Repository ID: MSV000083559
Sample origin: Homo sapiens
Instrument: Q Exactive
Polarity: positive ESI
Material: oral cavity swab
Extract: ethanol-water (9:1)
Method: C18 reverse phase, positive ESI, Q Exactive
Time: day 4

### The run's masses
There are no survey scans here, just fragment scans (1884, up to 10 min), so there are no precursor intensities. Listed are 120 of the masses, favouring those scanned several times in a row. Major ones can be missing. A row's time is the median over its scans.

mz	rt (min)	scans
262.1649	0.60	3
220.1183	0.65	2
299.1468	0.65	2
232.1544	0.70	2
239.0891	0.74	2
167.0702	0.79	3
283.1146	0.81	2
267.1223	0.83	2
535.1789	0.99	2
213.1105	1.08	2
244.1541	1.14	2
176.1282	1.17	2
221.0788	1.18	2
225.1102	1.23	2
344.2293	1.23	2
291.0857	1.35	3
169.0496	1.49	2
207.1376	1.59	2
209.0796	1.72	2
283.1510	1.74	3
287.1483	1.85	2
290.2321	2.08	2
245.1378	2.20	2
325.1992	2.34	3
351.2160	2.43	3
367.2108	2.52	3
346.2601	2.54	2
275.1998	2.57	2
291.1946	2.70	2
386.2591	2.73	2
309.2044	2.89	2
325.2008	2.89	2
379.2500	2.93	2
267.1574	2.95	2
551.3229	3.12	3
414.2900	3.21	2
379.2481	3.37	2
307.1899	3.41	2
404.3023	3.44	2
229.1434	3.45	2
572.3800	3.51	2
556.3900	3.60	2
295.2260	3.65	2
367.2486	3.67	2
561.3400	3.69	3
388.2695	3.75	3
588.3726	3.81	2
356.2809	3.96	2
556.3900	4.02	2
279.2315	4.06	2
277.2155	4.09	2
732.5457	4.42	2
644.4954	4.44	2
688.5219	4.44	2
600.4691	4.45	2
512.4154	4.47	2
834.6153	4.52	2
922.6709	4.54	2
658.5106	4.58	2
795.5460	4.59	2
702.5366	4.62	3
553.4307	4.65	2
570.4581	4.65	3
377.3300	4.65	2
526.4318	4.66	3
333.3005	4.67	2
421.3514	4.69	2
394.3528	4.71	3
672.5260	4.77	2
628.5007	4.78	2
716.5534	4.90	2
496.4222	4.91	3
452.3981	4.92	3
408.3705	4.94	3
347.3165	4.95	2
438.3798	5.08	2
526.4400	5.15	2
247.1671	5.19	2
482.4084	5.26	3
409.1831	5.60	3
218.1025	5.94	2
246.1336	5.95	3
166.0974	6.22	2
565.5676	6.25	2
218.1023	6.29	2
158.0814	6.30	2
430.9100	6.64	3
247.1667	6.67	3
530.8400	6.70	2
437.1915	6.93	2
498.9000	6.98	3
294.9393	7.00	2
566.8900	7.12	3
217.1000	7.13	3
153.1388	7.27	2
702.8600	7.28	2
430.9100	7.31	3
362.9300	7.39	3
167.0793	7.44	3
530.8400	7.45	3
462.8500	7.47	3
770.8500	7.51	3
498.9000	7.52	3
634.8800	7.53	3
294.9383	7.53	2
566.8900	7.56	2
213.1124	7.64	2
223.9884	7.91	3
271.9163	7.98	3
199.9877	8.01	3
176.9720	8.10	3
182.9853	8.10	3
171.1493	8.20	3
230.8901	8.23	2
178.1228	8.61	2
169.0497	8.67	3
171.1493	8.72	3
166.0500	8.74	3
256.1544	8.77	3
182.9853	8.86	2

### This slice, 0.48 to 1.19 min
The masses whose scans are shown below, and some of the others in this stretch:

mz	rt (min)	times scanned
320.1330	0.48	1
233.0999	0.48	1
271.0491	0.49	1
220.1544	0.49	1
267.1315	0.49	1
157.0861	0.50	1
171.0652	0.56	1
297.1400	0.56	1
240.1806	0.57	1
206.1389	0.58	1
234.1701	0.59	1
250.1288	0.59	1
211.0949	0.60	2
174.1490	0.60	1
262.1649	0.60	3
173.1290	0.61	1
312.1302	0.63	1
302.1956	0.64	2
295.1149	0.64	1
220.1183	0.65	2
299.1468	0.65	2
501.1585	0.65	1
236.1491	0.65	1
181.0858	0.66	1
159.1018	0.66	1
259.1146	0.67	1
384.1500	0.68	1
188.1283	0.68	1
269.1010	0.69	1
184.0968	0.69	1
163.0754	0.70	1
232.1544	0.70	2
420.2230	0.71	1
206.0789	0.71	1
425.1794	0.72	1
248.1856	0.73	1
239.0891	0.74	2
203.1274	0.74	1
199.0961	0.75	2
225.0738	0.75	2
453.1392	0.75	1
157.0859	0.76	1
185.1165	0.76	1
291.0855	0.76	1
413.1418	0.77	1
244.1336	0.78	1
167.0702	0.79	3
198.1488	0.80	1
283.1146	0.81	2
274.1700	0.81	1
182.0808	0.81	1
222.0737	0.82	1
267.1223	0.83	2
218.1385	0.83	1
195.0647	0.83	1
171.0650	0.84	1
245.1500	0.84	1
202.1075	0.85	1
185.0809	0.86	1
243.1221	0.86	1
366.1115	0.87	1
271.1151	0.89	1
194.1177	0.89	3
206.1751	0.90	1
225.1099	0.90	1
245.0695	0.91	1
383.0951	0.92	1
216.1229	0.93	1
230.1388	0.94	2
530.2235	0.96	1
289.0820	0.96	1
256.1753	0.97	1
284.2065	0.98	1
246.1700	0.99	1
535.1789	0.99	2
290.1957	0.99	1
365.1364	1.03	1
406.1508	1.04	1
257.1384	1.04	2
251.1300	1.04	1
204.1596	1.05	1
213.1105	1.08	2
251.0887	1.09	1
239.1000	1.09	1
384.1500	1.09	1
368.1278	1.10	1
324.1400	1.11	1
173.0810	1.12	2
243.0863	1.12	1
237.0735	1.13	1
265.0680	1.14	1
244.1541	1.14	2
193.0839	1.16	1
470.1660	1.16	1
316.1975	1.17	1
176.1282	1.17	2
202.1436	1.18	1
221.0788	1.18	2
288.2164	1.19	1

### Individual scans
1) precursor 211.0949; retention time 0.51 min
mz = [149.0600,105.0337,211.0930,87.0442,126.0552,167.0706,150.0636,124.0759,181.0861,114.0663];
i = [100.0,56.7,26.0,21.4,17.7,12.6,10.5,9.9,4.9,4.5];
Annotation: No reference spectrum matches. No formula scored well. By mass alone: 87.0442 C4H7O2+.

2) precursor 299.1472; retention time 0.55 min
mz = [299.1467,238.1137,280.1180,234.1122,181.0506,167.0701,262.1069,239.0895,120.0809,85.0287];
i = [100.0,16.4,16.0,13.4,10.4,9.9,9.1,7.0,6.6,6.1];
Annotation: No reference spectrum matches. No formula scored well. By mass alone: 120.0809 C8H10N+, 85.0287 C4H5O2+. Commonly read as 120.0809 (phenylalanine immonium), though other structures fit.

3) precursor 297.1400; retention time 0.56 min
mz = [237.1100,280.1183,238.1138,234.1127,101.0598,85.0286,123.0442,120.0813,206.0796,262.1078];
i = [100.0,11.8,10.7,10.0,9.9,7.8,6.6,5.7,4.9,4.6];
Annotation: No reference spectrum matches. No formula scored well. By mass alone: 120.0813 C8H10N+, 85.0286 C4H5O2+.

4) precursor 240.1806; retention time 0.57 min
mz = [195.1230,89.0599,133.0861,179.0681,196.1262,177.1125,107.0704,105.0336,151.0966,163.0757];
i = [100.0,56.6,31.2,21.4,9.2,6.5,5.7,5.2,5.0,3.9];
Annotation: Likely 3,6,9,12-Tetraoxatetradecan-1-ol, CCOCCOCCOCCOCCO (C10H22O5, [M+NH4]+). Likely class: Organooxygen compounds.
Candidates for C10H22O5 [M+NH4]+, with the chance of each: 3,6,9,12-Tetraoxatetradecan-1-ol, CCOCCOCCOCCOCCO 72% | something else 28%
Fragment ions: 89.0599 = C4H9O2+ | 107.0704 = C4H11O3+ from *OCCOCCO | 151.0966 = C6H15O4+ from *OCCOCCOCCO | 177.1125 = C8H17O4+ | 195.1230 = C8H19O5+ (C2H7N lost)

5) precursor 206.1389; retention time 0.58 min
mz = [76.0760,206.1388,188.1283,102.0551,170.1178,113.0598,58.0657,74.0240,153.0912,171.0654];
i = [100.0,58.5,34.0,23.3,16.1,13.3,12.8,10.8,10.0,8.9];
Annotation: The ion is C9H20NO4+. Likely class: Fatty Acyls.
Fragment ions: 58.0657 = C3H8N+ (C6H12O4 lost) | 74.0240 = C2H4NO2+ (C7H16O2 lost) | 76.0760 = C3H10NO+ (C6H10O3 lost) | 102.0551 = C4H8NO2+ (C5H12O2 lost) | 113.0598 = C6H9O2+ | 153.0912 = C9H13O2+ (2 H2O + NH3 lost) | 170.1178 = C9H16NO2+ (2 H2O lost) | 188.1283 = C9H18NO3+ (H2O lost) | 206.1388 = C9H20NO4+ (precursor)

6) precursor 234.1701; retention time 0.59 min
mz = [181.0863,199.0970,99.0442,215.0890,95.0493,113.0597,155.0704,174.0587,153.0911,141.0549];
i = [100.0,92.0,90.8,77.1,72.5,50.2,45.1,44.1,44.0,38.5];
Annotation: Likely formula C11H20O4 ([M+NH4]+, ion C11H24NO4+). This scan alone may not settle the call.
Fragment ions: 95.0493 = C6H7O+ | 99.0442 = C5H7O2+ | 113.0597 = C6H9O2+ | 153.0911 = C9H13O2+

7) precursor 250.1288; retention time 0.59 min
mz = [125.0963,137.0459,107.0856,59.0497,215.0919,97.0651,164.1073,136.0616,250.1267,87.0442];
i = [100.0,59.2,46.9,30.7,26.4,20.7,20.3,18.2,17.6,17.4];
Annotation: Ion formula probably C10H20NO6+.
Fragment ions: 59.0497 = C3H7O+ (C7H13NO5 lost) | 87.0442 = C4H7O2+ (C6H13NO4 lost) | 97.0651 = C6H9O+ (C4H11NO5 lost) | 107.0856 = C8H11+ | 125.0963 = C8H13O+ (C2H7NO5 lost) | 215.0919 = C10H15O5+ (H2O + NH3 lost) | 250.1267 = C10H20NO6+ (precursor)

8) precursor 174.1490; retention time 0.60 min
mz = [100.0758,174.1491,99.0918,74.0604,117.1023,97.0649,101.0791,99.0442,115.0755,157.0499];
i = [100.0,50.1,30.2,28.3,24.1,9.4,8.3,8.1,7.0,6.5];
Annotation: Likely formula C9H19NO2 ([M+H]+, ion C9H20NO2+).
Candidates, with the chance of each: CC1(C)CC(O)CC(C)(C)N1O as [M+H]+ 23% | 4-Hydroxynonenal, CCCCCC(O)C=CC=O as [M+NH4]+ 4% | something else 73%
Fragment ions: 74.0604 = C3H8NO+ (C6H12O lost) | 97.0649 = C6H9O+ | 100.0758 = C5H10NO+ (C4H10O lost) | 115.0755 = C6H11O2+ (C3H9N lost) | 174.1491 = C9H20NO2+ (precursor)

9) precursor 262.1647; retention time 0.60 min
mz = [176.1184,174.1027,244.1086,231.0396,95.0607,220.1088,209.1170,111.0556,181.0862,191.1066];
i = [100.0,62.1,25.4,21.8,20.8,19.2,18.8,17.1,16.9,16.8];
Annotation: Ion formula probably C12H24NO5+. This scan alone may not settle the call.

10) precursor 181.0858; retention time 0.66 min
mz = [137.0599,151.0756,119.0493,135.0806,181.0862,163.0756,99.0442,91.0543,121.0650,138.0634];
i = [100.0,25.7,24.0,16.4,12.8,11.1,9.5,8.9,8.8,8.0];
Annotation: The ion is C10H13O3+.
Fragment ions: 91.0543 = C7H7+ (C3H6O3 lost) | 99.0442 = C5H7O2+ (C5H6O lost) | 119.0493 = C8H7O+ (C2H6O2 lost) | 121.0650 = C8H9O+ (C2H4O2 lost) | 135.0806 = C9H11O+ (CH2O2 lost) | 137.0599 = C8H9O2+ (C2H4O lost) | 151.0756 = C9H11O2+ (CH2O lost) | 163.0756 = C10H11O2+ (H2O lost) | 181.0862 = C10H13O3+ (precursor)

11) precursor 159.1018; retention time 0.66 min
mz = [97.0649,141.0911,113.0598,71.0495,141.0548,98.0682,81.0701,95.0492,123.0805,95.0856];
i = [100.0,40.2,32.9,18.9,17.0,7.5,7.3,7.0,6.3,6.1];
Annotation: Likely formula C8H14O3 ([M+H]+, ion C8H15O3+).
Candidates for C8H14O3 [M+H]+, with the chance of each: 7-keto-n-caprylic acid, CC(=O)CCCCCC(=O)O 10% | 3-(oxan-3-yl)propanoic acid, O=C(O)CCC1CCCOC1 6% | 2-(2,5-dimethyloxolan-3-yl)acetic acid, CC1CC(CC(=O)O)C(C)O1 4% | something else 80%
Fragment ions: 71.0495 = C4H7O+ (C4H8O2 lost) | 81.0701 = C6H9+ (C2H6O3 lost) | 95.0492 = C6H7O+ | 95.0856 = C7H11+ (CH2O2 + H2O lost) | 97.0649 = C6H9O+ (C2H6O2 lost) | 113.0598 = C6H9O2+ (C2H6O lost) | 141.0911 = C8H13O2+ (H2O lost)

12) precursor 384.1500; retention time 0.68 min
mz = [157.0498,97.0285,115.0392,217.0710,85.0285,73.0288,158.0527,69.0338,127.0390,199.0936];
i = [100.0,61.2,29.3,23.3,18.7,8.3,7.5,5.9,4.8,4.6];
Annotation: Likely formula C14H22O11 ([M+NH4]+, ion C14H26NO11+). Likely class: Organooxygen compounds.
Fragment ions: 69.0338 = C4H5O+ | 73.0288 = C3H5O2+ | 85.0285 = C4H5O2+ | 97.0285 = C5H5O2+ | 115.0392 = C5H7O3+ | 127.0390 = C6H7O3+ | 157.0498 = C7H9O4+ | 217.0710 = C9H13O6+ (C5H13NO5 lost)

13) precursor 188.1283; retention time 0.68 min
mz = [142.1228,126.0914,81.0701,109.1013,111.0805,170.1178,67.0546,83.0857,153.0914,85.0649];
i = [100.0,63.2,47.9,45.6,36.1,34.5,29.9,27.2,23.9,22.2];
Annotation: The ion is C9H18NO3+.
Fragment ions: 67.0546 = C5H7+ (C4H11NO3 lost) | 81.0701 = C6H9+ (C3H9NO3 lost) | 83.0857 = C6H11+ (C3H7NO3 lost) | 85.0649 = C5H9O+ (C4H9NO2 lost) | 109.1013 = C8H13+ (CH5NO3 lost) | 111.0805 = C7H11O+ (C2H7NO2 lost) | 153.0914 = C9H13O2+ (H2O + NH3 lost) | 170.1178 = C9H16NO2+ (H2O lost)

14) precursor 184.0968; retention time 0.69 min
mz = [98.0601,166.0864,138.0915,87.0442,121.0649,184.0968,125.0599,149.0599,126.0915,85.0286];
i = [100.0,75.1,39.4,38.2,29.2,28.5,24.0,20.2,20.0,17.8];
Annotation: The ion is C9H14NO3+.
Fragment ions: 85.0286 = C4H5O2+ (C5H9NO lost) | 87.0442 = C4H7O2+ (C5H7NO lost) | 98.0601 = C5H8NO+ (C4H6O2 lost) | 121.0649 = C8H9O+ (CH5NO2 lost) | 125.0599 = C7H9O2+ (C2H5NO lost) | 126.0915 = C7H12NO+ (C2H2O2 lost) | 138.0915 = C8H12NO+ (CH2O2 lost) | 149.0599 = C9H9O2+ (H2O + NH3 lost) | 166.0864 = C9H12NO2+ (H2O lost) | 184.0968 = C9H14NO3+ (precursor)

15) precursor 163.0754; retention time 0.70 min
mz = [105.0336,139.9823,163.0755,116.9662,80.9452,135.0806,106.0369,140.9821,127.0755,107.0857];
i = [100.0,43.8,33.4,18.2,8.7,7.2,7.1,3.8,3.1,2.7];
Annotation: The ion is C10H11O2+.
Candidates for C10H10O2 [M+H]+, with the chance of each: Allyl benzoate, C=CCOC(=O)c1ccccc1 29% | Benzoylacetone, CC(=O)CC(=O)c1ccccc1 17% | something else 54%
Fragment ions: 105.0336 = C7H5O+ (C3H6O lost) | 135.0806 = C9H11O+ (CO lost) | 163.0755 = C10H11O2+ (precursor)

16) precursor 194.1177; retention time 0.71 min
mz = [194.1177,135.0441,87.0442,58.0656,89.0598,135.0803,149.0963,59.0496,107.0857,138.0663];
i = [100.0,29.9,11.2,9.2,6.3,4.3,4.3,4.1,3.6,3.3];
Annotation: The ion is C11H16NO2+.
Fragment ions: 58.0656 = C3H8N+ (C8H8O2 lost) | 59.0496 = C3H7O+ (C8H9NO lost) | 87.0442 = C4H7O2+ (C7H9N lost) | 107.0857 = C8H11+ (C3H5NO2 lost) | 135.0441 = C8H7O2+ (C3H9N lost) | 135.0803 = C9H11O+ (C2H5NO lost) | 149.0963 = C10H13O+ (CH3NO lost) | 194.1177 = C11H16NO2+ (precursor)

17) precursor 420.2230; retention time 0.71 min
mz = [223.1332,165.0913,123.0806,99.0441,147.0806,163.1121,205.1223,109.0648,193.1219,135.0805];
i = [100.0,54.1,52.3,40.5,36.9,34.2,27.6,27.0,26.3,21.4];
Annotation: Likely formula C19H30O9 ([M+NH4]+, ion C19H34NO9+).
Fragment ions: 99.0441 = C5H7O2+ | 109.0648 = C7H9O+ | 135.0805 = C9H11O+ | 147.0806 = C10H11O+ | 163.1121 = C11H15O+ | 165.0913 = C10H13O2+ | 193.1219 = C12H17O2+ | 205.1223 = C13H17O2+ | 223.1332 = C13H19O3+ (C6H15NO6 lost)

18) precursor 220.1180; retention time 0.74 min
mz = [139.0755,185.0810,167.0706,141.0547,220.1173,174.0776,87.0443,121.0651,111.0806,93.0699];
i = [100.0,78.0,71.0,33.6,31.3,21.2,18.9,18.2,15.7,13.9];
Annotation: The ion is C9H18NO5+.
Fragment ions: 87.0443 = C4H7O2+ (C5H11NO3 lost) | 93.0699 = C7H9+ | 111.0806 = C7H11O+ (C2H7NO4 lost) | 121.0651 = C8H9O+ | 139.0755 = C8H11O2+ | 141.0547 = C7H9O3+ | 167.0706 = C9H11O3+ (2 H2O + NH3 lost) | 185.0810 = C9H13O4+ (H2O + NH3 lost) | 220.1173 = C9H18NO5+ (precursor)

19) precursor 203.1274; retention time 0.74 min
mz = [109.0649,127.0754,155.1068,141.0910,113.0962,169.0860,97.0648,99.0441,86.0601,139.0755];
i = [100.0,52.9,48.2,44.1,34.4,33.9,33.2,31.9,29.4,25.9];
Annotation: Likely formula C10H18O4 ([M+H]+, ion C10H19O4+).
Fragment ions: 97.0648 = C6H9O+ (C4H10O3 lost) | 99.0441 = C5H7O2+ (C5H12O2 lost) | 109.0649 = C7H9O+ | 113.0962 = C7H13O+ (C3H6O3 lost) | 127.0754 = C7H11O2+ (C3H8O2 lost) | 139.0755 = C8H11O2+ | 141.0910 = C8H13O2+ (C2H6O2 lost) | 155.1068 = C9H15O2+ (CH4O2 lost) | 169.0860 = C9H13O3+

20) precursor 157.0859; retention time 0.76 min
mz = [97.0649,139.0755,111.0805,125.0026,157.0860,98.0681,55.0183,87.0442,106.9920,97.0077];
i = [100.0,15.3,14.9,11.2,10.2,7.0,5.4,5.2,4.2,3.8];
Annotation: The ion is C8H13O3+.
Fragment ions: 55.0183 = C3H3O+ (C5H10O2 lost) | 87.0442 = C4H7O2+ (C4H6O lost) | 97.0649 = C6H9O+ (C2H4O2 lost) | 111.0805 = C7H11O+ (CH2O2 lost) | 139.0755 = C8H11O2+ (H2O lost) | 157.0860 = C8H13O3+ (precursor)

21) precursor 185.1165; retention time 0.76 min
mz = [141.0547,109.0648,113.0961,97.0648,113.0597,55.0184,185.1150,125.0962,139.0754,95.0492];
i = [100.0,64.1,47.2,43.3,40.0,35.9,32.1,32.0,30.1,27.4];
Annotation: Appears at about the same time as scan 19, and the two masses fit one molecule, C10H18O4, as [M+H]+ there and [M+H-H2O]+ here. So this ion is probably C10H17O3+.
Fragment ions: 55.0184 = C3H3O+ (C7H14O2 lost) | 95.0492 = C6H7O+ (C4H10O2 lost) | 97.0648 = C6H9O+ (C4H8O2 lost) | 109.0648 = C7H9O+ (C3H8O2 lost) | 113.0597 = C6H9O2+ (C4H8O lost) | 113.0961 = C7H13O+ (C3H4O2 lost) | 125.0962 = C8H13O+ (C2H4O2 lost) | 139.0754 = C8H11O2+ (C2H6O lost) | 141.0547 = C7H9O3+ (C3H8 lost)

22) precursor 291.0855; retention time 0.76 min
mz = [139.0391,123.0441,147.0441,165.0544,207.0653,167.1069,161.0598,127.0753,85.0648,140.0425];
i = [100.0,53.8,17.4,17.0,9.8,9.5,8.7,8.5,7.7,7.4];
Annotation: Level 3: C15H14O6 | [M+H]+ | epicatechin or isomer | Oc1ccc(C2Oc3cc(O)cc(O)c3CC2O)cc1O Ambiguous: 3`,4,4`,5,7-Pentahydroxyflavan (Oc1cc(O)c2c(c1)OC(c1ccc(O)c(O)c1)CC2O) fits too. Belongs to Phenylpropanoids and polyketides > Flavonoids.
Fragment ions: 123.0441 = C7H7O2+ (C8H8O4 lost) | 139.0391 = C7H7O3+ (C8H8O3 lost) | 147.0441 = C9H7O2+ (C6H8O4 lost) | 161.0598 = C10H9O2+ (C5H6O4 lost) | 165.0544 = C9H9O3+ (C6H6O3 lost) | 207.0653 = C11H11O4+ (C4H4O2 lost)

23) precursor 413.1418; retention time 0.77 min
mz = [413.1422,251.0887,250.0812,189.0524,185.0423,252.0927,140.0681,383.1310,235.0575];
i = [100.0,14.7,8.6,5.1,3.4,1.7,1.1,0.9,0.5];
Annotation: Likely formula C17H26O10 ([M+Na]+, ion C17H26NaO10+).
Candidates for C17H26O10 [M+Na]+, with the chance of each: COc1cc(CC(O)CO)cc(OC)c1OC1OC(CO)C(O)C(O)C1O 48% | something else 52%
Fragment ions: 185.0423 = C6H10NaO5+ | 189.0524 = C9H10NaO3+ | 250.0812 = C11H15NaO5+• | 251.0887 = C11H16NaO5+ (C6H10O5 lost) | 383.1310 = C16H24NaO9+ (CH2O lost) | 413.1422 = C17H26NaO10+ (precursor)

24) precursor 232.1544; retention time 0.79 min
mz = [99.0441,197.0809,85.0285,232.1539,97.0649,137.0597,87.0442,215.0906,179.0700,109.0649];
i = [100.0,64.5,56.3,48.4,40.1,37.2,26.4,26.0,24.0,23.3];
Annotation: Likely formula C11H18O4 ([M+NH4]+, ion C11H22NO4+).
Fragment ions: 85.0285 = C4H5O2+ (C7H17NO2 lost) | 87.0442 = C4H7O2+ (C7H15NO2 lost) | 97.0649 = C6H9O+ (C5H13NO3 lost) | 99.0441 = C5H7O2+ (C6H15NO2 lost) | 109.0649 = C7H9O+ | 137.0597 = C8H9O2+ | 232.1539 = C11H22NO4+ (precursor)

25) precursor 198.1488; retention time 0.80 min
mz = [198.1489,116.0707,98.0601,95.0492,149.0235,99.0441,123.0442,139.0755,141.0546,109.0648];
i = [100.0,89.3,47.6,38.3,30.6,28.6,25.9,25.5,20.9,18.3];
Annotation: The ion is C11H20NO2+.
Fragment ions: 95.0492 = C6H7O+ (C5H13NO lost) | 98.0601 = C5H8NO+ (C6H12O lost) | 99.0441 = C5H7O2+ (C6H13N lost) | 109.0648 = C7H9O+ (C4H11NO lost) | 116.0707 = C5H10NO2+ (C6H10 lost) | 139.0755 = C8H11O2+ (C3H9N lost) | 198.1489 = C11H20NO2+ (precursor)

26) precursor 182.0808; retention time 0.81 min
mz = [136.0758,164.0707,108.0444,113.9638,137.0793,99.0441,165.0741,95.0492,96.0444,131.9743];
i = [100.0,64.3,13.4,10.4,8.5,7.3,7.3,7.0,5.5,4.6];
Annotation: The ion is C9H12NO3+.
Fragment ions: 95.0492 = C6H7O+ (C3H5NO2 lost) | 96.0444 = C5H6NO+ (C4H6O2 lost) | 99.0441 = C5H7O2+ (C4H5NO lost) | 108.0444 = C6H6NO+ (C3H6O2 lost) | 136.0758 = C8H10NO+ (CH2O2 lost) | 164.0707 = C9H10NO2+ (H2O lost)

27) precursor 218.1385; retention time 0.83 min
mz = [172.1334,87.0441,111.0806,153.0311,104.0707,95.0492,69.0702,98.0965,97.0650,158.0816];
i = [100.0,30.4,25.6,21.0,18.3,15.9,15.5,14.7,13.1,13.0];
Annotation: The ion is C10H20NO4+. Likely class: Carboxylic acids and derivatives.
Fragment ions: 69.0702 = C5H9+ (C5H11NO4 lost) | 87.0441 = C4H7O2+ (C6H13NO2 lost) | 95.0492 = C6H7O+ | 97.0650 = C6H9O+ (C4H11NO3 lost) | 98.0965 = C6H12N+ (C4H8O4 lost) | 104.0707 = C4H10NO2+ (C6H10O2 lost) | 111.0806 = C7H11O+ (C3H9NO3 lost) | 158.0816 = C7H12NO3+ (C3H8O lost) | 172.1334 = C9H18NO2+ (CH2O2 lost)

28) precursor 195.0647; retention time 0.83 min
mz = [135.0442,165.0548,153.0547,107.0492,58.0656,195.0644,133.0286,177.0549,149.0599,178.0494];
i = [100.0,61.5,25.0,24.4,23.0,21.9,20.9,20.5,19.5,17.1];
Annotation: The ion is C10H11O4+.
Fragment ions: 107.0492 = C7H7O+ (C3H4O3 lost) | 133.0286 = C8H5O2+ (C2H6O2 lost) | 135.0442 = C8H7O2+ (C2H4O2 lost) | 149.0599 = C9H9O2+ (CH2O2 lost) | 153.0547 = C8H9O3+ (C2H2O lost) | 165.0548 = C9H9O3+ (CH2O lost) | 177.0549 = C10H9O3+ (H2O lost) | 195.0644 = C10H11O4+ (precursor)

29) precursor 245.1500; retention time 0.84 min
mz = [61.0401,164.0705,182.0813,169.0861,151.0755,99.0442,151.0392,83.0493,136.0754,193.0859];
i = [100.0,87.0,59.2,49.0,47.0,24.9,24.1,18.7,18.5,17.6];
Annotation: Ion formula probably C11H21N2O4+. Another ion of the same compound would help confirm this.
Fragment ions: 83.0493 = C5H7O+ (C6H14N2O3 lost) | 99.0442 = C5H7O2+ (C6H14N2O2 lost) | 136.0754 = C8H10NO+ | 151.0755 = C9H11O2+ | 164.0705 = C9H10NO2+ | 169.0861 = C9H13O3+ (C2H8N2O lost) | 182.0813 = C9H12NO3+

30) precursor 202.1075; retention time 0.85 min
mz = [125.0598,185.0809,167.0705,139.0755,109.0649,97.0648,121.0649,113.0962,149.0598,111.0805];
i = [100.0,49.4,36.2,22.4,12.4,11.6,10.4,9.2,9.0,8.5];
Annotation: The ion is C9H16NO4+.
Fragment ions: 97.0648 = C6H9O+ (C3H7NO3 lost) | 109.0649 = C7H9O+ (C2H7NO3 lost) | 111.0805 = C7H11O+ (C2H5NO3 lost) | 113.0962 = C7H13O+ (C2H3NO3 lost) | 121.0649 = C8H9O+ | 125.0598 = C7H9O2+ (C2H7NO2 lost) | 139.0755 = C8H11O2+ (CH5NO2 lost) | 149.0598 = C9H9O2+ (2 H2O + NH3 lost) | 167.0705 = C9H11O3+ (H2O + NH3 lost) | 185.0809 = C9H13O4+ (NH3 lost)

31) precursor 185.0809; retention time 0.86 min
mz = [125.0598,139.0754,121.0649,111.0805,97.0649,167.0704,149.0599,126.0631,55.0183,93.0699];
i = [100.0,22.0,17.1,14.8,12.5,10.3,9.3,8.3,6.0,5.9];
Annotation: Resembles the [M+H]+ spectrum of Hydroxyphenyllactic acid (O=C(O)C(O)Cc1ccc(O)cc1, m/z 183.0652); the precursor differs by +H2. 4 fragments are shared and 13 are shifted. That gives C9H12O4 ([M+H]+). The formula is firmer than the structure.
Fragment ions: 93.0699 = C7H9+ (C2H4O4 lost) | 97.0649 = C6H9O+ (C3H4O3 lost) | 111.0805 = C7H11O+ (C2H2O3 lost) | 121.0649 = C8H9O+ (CH2O2 + H2O lost) | 125.0598 = C7H9O2+ (C2H4O2 lost) | 139.0754 = C8H11O2+ (CH2O2 lost) | 149.0599 = C9H9O2+ (2 H2O lost) | 167.0704 = C9H11O3+ (H2O lost)

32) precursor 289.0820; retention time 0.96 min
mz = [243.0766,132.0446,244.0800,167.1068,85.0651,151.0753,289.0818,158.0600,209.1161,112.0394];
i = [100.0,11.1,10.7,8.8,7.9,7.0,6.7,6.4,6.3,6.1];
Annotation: Likely formula C14H12N2O5 ([M+H]+, ion C14H13N2O5+).
Fragment ions: 112.0394 = C5H6NO2+ (C9H7NO3 lost) | 132.0446 = C8H6NO+ (C6H7NO4 lost) | 158.0600 = C10H8NO+ (C4H5NO4 lost) | 243.0766 = C13H11N2O3+ (CH2O2 lost) | 289.0818 = C14H13N2O5+ (precursor)

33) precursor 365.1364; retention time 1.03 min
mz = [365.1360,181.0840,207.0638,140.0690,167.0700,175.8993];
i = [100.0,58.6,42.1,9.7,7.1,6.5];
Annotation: The ion is C20H22NaO5+.
Fragment ions: 167.0700 = C9H11O3+ (C11H11NaO2 lost) | 181.0840 = C8H14NaO3+ (C12H8O2 lost) | 207.0638 = C9H12NaO4+ (C11H10O lost) | 365.1360 = C20H22NaO5+ (precursor)

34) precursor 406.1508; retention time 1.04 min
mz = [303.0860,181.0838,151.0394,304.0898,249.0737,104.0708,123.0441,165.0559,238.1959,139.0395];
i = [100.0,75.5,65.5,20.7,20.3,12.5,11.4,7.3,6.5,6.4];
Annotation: Likely formula C20H23NO8 ([M+H]+, ion C20H24NO8+). Likely class: Flavonoids.
Candidates for C20H23NO8 [M+H]+, with the chance of each: O=C(O)CCCNCc1c(O)cc(O)c2c1OC(c1ccc(O)c(O)c1)C(O)C2 (in silico) 20% | something else 80%
Fragment ions: 104.0708 = C4H10NO2+ | 123.0441 = C7H7O2+ | 139.0395 = C7H7O3+ | 151.0394 = C8H7O3+ | 303.0860 = C16H15O6+ (C4H9NO2 lost)

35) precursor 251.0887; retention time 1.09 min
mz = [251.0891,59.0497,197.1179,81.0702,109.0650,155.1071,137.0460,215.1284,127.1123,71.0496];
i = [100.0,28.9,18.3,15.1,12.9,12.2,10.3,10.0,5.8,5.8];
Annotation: Ion formula probably C11H16NaO5+.
Fragment ions: 59.0497 = C3H7O+ (C8H9NaO4 lost) | 71.0496 = C4H7O+ (C7H9NaO4 lost) | 81.0702 = C6H9+ (C5H7NaO5 lost) | 109.0650 = C7H9O+ (C4H7NaO4 lost) | 127.1123 = C8H15O+ (C3HNaO4 lost) | 155.1071 = C9H15O2+ (C2HNaO3 lost) | 251.0891 = C11H16NaO5+ (precursor)

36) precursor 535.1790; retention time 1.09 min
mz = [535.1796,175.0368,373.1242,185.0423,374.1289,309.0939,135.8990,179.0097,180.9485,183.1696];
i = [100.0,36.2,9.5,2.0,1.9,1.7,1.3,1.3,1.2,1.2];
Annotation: The ion is C24H32NaO12+.
Fragment ions: 175.0368 = C8H8NaO3+ | 185.0423 = C6H10NaO5+ | 309.0939 = C13H18NaO7+ | 373.1242 = C18H22NaO7+ (C6H10O5 lost) | 535.1796 = C24H32NaO12+ (precursor)

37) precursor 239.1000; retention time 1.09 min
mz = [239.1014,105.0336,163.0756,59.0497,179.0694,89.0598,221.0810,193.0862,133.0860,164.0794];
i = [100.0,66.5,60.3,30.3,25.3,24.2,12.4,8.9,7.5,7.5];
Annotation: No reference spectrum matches. No formula scored well. By mass alone: 89.0598 C4H9O2+, 59.0497 C3H7O+. Commonly read as 89.0598 (polyethylene glycol unit), though other structures fit.

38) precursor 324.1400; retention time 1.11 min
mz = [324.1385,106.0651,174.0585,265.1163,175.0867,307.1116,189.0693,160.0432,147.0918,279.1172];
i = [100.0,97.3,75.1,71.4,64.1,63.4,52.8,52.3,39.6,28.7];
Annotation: [M+H]+ of C15H21N3O3S; best candidate, uncertain: CC1(C)SC(CNC(=O)C(N)c2ccccc2)NC1C(=O)O. Likely class: Carboxylic acids and derivatives.
Candidates for C15H21N3O3S [M+H]+, with the chance of each: CC1(C)SC(CNC(=O)C(N)c2ccccc2)NC1C(=O)O 68% | something else 32%
Fragment ions: 106.0651 = C7H8N+ | 147.0918 = C9H11N2+ (C6H11NO3S lost) | 160.0432 = C6H10NO2S+ (C9H12N2O lost) | 174.0585 = C7H12NO2S+ (C8H10N2O lost) | 175.0867 = C10H11N2O+ (C5H11NO2S lost) | 189.0693 = C7H13N2O2S+ (C8H9NO lost) | 279.1172 = C14H19N2O2S+ (CH3NO lost) | 307.1116 = C15H19N2O3S+ (NH3 lost) | 324.1385 = C15H22N3O3S+ (precursor)

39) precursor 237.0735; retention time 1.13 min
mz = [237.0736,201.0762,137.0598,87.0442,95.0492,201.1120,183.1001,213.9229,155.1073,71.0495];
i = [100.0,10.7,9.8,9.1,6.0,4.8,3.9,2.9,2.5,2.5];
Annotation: Likely formula C10H14O5 ([M+Na]+, ion C10H14NaO5+).
Fragment ions: 71.0495 = C4H7O+ (C6H7NaO4 lost) | 87.0442 = C4H7O2+ (C6H7NaO3 lost) | 95.0492 = C6H7O+ (C4H7NaO4 lost) | 137.0598 = C8H9O2+ (C2H5NaO3 lost) | 201.0762 = C9H13O5+ (CHNa lost) | 237.0736 = C10H14NaO5+ (precursor)

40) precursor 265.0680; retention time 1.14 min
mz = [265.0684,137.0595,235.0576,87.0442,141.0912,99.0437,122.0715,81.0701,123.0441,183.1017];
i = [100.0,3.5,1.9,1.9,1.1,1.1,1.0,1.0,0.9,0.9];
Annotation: Likely formula C11H14O6 ([M+Na]+, ion C11H14NaO6+). This scan alone may not settle the call.
Fragment ions: 81.0701 = C6H9+ (C5H5NaO6 lost) | 87.0442 = C4H7O2+ (C7H7NaO4 lost) | 99.0437 = C5H7O2+ (C6H7NaO4 lost) | 123.0441 = C7H7O2+ (C4H7NaO4 lost) | 137.0595 = C8H9O2+ (C3H5NaO4 lost) | 141.0912 = C8H13O2+ (C3HNaO4 lost) | 235.0576 = C10H12NaO5+ (CH2O lost) | 265.0684 = C11H14NaO6+ (precursor)

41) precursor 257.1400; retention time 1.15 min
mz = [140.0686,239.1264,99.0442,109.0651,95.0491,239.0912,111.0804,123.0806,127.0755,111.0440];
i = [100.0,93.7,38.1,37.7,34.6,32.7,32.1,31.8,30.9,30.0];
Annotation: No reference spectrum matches. No formula scored well. By mass alone: 109.0651 C7H9O+, 99.0442 C5H7O2+.

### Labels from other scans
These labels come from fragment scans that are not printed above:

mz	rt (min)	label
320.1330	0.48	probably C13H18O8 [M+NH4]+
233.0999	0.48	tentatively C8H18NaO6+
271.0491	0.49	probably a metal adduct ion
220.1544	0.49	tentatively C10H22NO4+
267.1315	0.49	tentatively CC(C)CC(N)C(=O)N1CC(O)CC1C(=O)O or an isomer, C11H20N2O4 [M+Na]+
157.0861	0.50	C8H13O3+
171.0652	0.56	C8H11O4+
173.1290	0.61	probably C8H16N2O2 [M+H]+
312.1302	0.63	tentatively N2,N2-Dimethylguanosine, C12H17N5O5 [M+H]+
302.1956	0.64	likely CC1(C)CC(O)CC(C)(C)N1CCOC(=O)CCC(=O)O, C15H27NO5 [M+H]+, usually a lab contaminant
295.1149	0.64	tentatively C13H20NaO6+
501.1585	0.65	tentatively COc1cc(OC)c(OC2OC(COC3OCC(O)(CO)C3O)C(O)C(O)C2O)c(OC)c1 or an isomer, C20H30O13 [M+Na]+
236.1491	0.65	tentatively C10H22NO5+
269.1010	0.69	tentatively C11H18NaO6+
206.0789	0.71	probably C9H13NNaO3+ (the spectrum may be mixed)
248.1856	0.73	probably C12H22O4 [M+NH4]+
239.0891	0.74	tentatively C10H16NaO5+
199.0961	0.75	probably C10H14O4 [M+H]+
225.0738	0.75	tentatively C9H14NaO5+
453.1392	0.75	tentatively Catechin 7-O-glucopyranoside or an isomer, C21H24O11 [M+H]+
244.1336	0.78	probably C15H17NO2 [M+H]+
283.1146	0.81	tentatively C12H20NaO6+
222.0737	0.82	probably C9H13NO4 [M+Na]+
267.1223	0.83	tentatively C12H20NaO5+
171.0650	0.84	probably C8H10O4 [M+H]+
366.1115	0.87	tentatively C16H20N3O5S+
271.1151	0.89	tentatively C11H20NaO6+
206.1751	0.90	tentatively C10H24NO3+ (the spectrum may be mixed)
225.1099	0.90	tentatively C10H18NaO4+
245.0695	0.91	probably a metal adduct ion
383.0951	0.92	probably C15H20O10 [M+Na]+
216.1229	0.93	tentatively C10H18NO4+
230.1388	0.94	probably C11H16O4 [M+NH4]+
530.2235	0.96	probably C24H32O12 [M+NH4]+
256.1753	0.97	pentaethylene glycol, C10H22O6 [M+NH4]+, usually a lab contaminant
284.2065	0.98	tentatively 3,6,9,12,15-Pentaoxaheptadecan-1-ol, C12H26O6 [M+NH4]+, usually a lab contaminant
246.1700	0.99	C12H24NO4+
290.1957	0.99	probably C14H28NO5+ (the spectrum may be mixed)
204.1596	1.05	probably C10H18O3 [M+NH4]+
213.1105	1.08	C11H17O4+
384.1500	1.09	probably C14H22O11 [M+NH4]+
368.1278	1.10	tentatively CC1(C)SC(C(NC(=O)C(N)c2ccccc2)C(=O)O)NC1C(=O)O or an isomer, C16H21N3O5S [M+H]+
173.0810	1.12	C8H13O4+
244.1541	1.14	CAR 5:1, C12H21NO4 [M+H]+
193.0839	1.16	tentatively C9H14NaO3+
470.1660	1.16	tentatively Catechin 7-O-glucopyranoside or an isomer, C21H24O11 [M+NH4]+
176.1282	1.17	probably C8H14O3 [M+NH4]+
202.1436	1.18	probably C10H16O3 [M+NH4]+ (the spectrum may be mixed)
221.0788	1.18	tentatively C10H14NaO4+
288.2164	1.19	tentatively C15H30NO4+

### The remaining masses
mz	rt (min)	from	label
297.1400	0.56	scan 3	unknown
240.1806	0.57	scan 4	likely 3,6,9,12-Tetraoxatetradecan-1-ol, C10H22O5 [M+NH4]+, usually a lab contaminant
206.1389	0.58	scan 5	C9H20NO4+
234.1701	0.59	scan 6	probably C11H20O4 [M+NH4]+
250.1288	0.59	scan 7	tentatively C10H20NO6+
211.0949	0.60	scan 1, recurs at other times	unknown (perhaps background, or a peak's tail)
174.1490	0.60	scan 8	probably C9H19NO2 [M+H]+
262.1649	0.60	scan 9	tentatively C12H24NO5+
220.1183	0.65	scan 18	C9H18NO5+
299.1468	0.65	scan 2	unknown
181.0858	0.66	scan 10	C10H13O3+
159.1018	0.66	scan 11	probably C8H14O3 [M+H]+
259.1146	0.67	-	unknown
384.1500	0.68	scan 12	probably C14H22O11 [M+NH4]+
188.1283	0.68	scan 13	C9H18NO3+
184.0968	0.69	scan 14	C9H14NO3+
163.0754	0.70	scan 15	C10H11O2+
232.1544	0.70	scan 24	probably C11H18O4 [M+NH4]+
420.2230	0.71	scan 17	probably C19H30O9 [M+NH4]+
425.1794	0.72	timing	probably [M+Na]+ of the molecule that gives 420.2230 (C19H30O9)
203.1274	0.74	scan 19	probably C10H18O4 [M+H]+
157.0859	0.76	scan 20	C8H13O3+
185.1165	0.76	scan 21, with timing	probably [M+H-H2O]+ of the molecule that gives 203.1274 (C10H18O4)
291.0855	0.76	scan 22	tentatively epicatechin or an isomer, C15H14O6 [M+H]+
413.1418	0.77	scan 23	probably C17H26O10 [M+Na]+
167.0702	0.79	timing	probably [M+H-H2O]+ of the molecule that gives 185.0809 (C9H12O4)
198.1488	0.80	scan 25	C11H20NO2+
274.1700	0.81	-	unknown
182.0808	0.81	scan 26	C9H12NO3+
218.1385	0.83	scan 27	C10H20NO4+
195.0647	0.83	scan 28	C10H11O4+
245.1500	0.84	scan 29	tentatively C11H21N2O4+
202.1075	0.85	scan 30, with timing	probably [M+NH4]+ of the molecule that gives 185.0809 (C9H12O4)
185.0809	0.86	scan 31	probably C9H12O4 [M+H]+
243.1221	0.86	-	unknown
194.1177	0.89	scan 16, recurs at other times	C11H16NO2+ (perhaps background, or a peak's tail)
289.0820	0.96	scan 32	probably C14H12N2O5 [M+H]+
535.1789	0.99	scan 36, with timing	probably [M+Na]+ of the molecule that gives 530.2235 (C24H32O12)
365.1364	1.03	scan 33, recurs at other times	C20H22NaO5+ (perhaps background, or a peak's tail)
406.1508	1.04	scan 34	probably C20H23NO8 [M+H]+
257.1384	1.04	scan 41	unknown
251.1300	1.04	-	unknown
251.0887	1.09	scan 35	tentatively C11H16NaO5+
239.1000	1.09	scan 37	unknown
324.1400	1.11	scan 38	tentatively CC1(C)SC(CNC(=O)C(N)c2ccccc2)NC1C(=O)O, C15H21N3O3S [M+H]+
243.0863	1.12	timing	probably [M+H]+ of the molecule that gives 265.0680 (C11H14O6)
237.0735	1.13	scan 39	probably C10H14O5 [M+Na]+
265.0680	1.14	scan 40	probably C11H14O6 [M+Na]+
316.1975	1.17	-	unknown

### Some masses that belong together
- At 0.71 min, 2 masses probably come from one molecule, C19H30O9: 420.2230 [M+NH4]+ and 425.1794 [M+Na]+.
- At 0.74 min, 2 masses probably come from one molecule, C10H18O4: 203.1274 [M+H]+ and 185.1165 [M+H-H2O]+.
- At 0.86 min, 3 masses probably come from one molecule, C9H12O4: 185.0809 [M+H]+, 202.1075 [M+NH4]+ and 167.0702 [M+H-H2O]+.
- At 0.96 min, 2 masses probably come from one molecule, C24H32O12: 530.2235 [M+NH4]+ and 535.1789 [M+Na]+.
- At 1.14 min, 2 masses probably come from one molecule, C11H14O6: 265.0680 [M+Na]+ and 243.0863 [M+H]+.